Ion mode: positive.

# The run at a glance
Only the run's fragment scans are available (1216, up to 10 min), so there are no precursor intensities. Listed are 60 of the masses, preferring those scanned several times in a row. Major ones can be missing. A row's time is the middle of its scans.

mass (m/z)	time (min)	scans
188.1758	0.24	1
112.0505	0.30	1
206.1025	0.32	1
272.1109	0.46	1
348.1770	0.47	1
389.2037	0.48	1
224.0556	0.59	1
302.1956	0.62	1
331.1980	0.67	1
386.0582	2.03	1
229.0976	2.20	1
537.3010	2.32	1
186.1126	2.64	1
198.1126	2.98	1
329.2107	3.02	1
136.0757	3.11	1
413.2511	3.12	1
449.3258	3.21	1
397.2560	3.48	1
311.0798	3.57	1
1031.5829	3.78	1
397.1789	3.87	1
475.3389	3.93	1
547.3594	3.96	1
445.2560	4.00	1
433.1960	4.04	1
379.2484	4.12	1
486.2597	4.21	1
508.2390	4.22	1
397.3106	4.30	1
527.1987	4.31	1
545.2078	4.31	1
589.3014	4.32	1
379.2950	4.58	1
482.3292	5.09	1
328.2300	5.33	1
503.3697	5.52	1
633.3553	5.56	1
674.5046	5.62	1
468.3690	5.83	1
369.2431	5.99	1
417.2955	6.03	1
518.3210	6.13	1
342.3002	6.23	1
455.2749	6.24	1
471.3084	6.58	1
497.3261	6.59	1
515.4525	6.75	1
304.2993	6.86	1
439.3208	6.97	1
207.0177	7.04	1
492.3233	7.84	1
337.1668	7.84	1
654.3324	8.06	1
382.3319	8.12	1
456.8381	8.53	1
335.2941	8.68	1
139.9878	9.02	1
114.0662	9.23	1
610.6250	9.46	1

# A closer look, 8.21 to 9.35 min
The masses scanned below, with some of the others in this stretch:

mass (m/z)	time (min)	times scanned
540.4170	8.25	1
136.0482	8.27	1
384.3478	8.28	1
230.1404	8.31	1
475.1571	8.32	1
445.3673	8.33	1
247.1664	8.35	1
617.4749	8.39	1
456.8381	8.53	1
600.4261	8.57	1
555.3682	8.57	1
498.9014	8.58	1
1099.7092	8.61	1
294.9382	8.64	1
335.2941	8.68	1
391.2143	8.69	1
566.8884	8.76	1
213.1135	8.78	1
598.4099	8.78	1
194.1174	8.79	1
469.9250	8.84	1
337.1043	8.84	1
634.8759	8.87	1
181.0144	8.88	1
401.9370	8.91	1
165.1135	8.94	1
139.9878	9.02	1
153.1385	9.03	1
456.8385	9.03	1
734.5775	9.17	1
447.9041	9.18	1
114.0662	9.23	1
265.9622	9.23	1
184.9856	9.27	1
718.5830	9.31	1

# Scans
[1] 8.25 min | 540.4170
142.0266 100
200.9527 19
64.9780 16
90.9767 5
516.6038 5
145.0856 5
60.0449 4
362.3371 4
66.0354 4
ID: Formula candidates: C31H59NO4P+ 0.19.

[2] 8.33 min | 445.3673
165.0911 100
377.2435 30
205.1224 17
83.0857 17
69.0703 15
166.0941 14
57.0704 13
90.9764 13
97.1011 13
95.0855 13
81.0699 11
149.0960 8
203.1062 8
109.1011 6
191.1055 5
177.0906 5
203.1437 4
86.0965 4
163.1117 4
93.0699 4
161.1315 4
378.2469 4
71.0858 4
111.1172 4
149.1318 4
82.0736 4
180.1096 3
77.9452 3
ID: The ion is C29H49O3+.
Peak assignments: 205.1224: C13H17O2+ | 203.1437: C14H19O+ | 203.1062: C13H15O2+ | 177.0906: C11H13O2+ | 165.0911: C10H13O2+ | 163.1117: C11H15O+ | 149.0960: C10H13O+ | 109.1011: C8H13+ | 97.1011: C7H13+ | 95.0855: C7H11+ | 83.0857: C6H11+ | 81.0699: C6H9+ | 69.0703: C5H9+ | 57.0704: C4H9+

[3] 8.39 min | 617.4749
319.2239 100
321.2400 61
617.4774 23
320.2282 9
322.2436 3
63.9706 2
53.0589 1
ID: Likely formula C36H66O6 ([M+Na]+, ion C36H66NaO6+).
Peak assignments: 617.4774: C36H66NaO6+ precursor | 321.2400: C18H34NaO3+ | 319.2239: C18H32NaO3+

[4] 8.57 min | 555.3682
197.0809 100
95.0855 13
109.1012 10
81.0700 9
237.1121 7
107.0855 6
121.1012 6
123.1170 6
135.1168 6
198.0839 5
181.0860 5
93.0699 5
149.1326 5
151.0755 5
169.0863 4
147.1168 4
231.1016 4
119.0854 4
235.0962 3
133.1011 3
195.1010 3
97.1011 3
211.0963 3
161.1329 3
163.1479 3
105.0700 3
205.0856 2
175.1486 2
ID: The ion is C34H51O6+.
Peak assignments: 237.1121: C13H17O4+ | 197.0809: C10H13O4+ | 181.0860: C10H13O3+ | 169.0863: C9H13O3+ | 151.0755: C9H11O2+ | 149.1326: C11H17+ | 147.1168: C11H15+ | 135.1168: C10H15+ | 123.1170: C9H15+ | 121.1012: C9H13+ | 109.1012: C8H13+ | 107.0855: C8H11+ | 95.0855: C7H11+ | 93.0699: C7H9+ | 81.0700: C6H9+

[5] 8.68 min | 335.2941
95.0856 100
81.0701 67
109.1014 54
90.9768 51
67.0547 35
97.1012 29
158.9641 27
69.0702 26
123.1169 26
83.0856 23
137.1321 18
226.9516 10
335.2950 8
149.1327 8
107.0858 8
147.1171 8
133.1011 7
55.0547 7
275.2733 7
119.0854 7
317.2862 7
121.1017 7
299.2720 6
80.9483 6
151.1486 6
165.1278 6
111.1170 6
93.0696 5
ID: The ion is C22H39O2+.
Peak assignments: 335.2950: C22H39O2+ precursor | 299.2720: C22H35+ (2 H2O lost) | 275.2733: C20H35+ (C2H4O2 lost) | 165.1278: C11H17O+ (C11H22O lost) | 151.1486: C11H19+ (C11H20O2 lost) | 149.1327: C11H17+ (C11H22O2 lost) | 147.1171: C11H15+ (C11H24O2 lost) | 137.1321: C10H17+ (C12H22O2 lost) | 133.1011: C10H13+ | 123.1169: C9H15+ | 121.1017: C9H13+ | 119.0854: C9H11+ | 111.1170: C8H15+ | 109.1014: C8H13+ | 107.0858: C8H11+ | 97.1012: C7H13+ | 95.0856: C7H11+ | 93.0696: C7H9+ | 83.0856: C6H11+ | 81.0701: C6H9+ | 69.0702: C5H9+ | 67.0547: C5H7+ | 55.0547: C4H7+

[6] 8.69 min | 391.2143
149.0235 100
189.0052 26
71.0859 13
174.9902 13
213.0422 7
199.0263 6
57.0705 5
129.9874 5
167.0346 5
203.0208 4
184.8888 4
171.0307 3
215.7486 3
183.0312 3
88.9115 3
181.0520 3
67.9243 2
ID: Fragments with one fitting formula: 71.0859 C5H11+, 57.0705 C4H9+.

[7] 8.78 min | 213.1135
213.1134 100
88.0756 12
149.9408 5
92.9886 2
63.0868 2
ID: Tentative composition C12H13N4+. This ion alone may not settle the call.

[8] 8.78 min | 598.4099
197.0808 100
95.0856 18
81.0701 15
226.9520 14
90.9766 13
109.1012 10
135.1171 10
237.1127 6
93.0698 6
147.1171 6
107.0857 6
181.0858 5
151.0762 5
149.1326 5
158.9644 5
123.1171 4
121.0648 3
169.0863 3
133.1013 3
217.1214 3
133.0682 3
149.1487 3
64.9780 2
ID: Likely formula C36H52O6 ([M+NH4]+, ion C36H56NO6+). This scan alone may not settle the call.
Peak assignments: 237.1127: C13H17O4+ | 197.0808: C10H13O4+ | 181.0858: C10H13O3+ | 151.0762: C9H11O2+ | 149.1326: C11H17+ | 147.1171: C11H15+ | 135.1171: C10H15+ | 123.1171: C9H15+ | 109.1012: C8H13+ | 107.0857: C8H11+ | 95.0856: C7H11+ | 93.0698: C7H9+ | 81.0701: C6H9+

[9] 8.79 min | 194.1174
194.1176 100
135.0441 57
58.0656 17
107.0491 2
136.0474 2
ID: Tentatively (4-carboxyphenyl)methyl-trimethylazanium, C[N+](C)(C)Cc1ccc(C(=O)O)cc1 (C11H16NO2, [M]+).
Peak assignments: 194.1176: C11H16NO2+ precursor | 135.0441: C8H7O2+ (C3H9N lost) | 107.0491: C7H7O+ (C4H9NO lost) | 58.0656: C3H8N+ (C8H8O2 lost)
Chance of each structure for C11H16NO2 [M]+: (4-carboxyphenyl)methyl-trimethylazanium, C[N+](C)(C)Cc1ccc(C(=O)O)cc1 58% | (3-carboxyphenyl)methyl-trimethylazanium, C[N+](C)(C)Cc1cccc(C(=O)O)c1 6% | none of these 36%

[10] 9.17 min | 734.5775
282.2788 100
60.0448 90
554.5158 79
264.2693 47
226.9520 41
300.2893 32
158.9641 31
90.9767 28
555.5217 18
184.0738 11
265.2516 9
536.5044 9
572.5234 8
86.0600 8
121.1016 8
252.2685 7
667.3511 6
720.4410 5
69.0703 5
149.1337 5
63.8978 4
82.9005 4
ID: Likely formula C40H79NO10 ([M+H]+, ion C40H80NO10+).
Peak assignments: 572.5234: C34H70NO5+ (C6H10O5 lost) | 554.5158: C34H68NO4+ (C6H12O6 lost) | 536.5044: C34H66NO3+ (C6H14O7 lost) | 300.2893: C18H38NO2+ | 282.2788: C18H36NO+ | 265.2516: C18H33O+ | 264.2693: C18H34N+ | 252.2685: C17H34N+ | 121.1016: C9H13+ | 86.0600: C4H8NO+ | 69.0703: C5H9+ | 60.0448: C2H6NO+

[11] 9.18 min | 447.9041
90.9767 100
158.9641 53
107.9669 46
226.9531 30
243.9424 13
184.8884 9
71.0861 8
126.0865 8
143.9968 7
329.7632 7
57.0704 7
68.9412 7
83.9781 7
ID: Reads as inorganic or metal-containing ion.

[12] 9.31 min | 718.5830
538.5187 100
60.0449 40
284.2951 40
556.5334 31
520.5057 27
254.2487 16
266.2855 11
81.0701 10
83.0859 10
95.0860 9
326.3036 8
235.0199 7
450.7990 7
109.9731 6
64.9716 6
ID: Tentatively the lipid HexCer 34:0;O3 (C40H79NO9, [M+H]+).
Peak assignments: 538.5187: C34H68NO3+ (C6H12O6 lost) | 284.2951: C18H38NO+ | 266.2855: C18H36N+ | 254.2487: C16H32NO+ | 95.0860: C7H11+ | 83.0859: C6H11+ | 81.0701: C6H9+ | 60.0449: C2H6NO+

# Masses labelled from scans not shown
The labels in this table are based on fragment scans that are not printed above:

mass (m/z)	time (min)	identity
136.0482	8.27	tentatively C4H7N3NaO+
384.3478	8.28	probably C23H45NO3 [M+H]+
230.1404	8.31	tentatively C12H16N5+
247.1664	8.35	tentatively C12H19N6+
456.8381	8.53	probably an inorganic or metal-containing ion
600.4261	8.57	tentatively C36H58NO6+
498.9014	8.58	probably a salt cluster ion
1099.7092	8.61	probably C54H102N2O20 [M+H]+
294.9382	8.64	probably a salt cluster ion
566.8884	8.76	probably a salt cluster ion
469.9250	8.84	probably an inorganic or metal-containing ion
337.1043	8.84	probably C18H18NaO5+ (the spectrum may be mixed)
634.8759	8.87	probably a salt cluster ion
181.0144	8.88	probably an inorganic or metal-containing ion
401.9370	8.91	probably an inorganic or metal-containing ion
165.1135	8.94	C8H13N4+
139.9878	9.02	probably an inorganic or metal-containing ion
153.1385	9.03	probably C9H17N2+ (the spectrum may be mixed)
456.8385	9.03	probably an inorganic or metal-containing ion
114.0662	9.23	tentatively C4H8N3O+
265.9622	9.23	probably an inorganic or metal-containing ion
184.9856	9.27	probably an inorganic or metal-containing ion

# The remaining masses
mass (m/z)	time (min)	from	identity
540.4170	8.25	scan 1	unknown
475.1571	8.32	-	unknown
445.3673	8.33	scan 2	C29H49O3+
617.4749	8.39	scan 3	probably C36H66O6 [M+Na]+
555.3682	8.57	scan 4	C34H51O6+
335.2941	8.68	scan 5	C22H39O2+
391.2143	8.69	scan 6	unknown
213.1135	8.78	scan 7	tentatively C12H13N4+
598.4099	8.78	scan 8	probably C36H52O6 [M+NH4]+
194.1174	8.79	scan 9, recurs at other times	tentatively (4-carboxyphenyl)methyl-trimethylazanium, C11H16NO2 [M]+, usually a lab contaminant (perhaps background, or a peak's tail)
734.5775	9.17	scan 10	probably C40H79NO10 [M+H]+
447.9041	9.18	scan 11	probably an inorganic or metal-containing ion
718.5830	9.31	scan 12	tentatively HexCer 34:0;O3, C40H79NO9 [M+H]+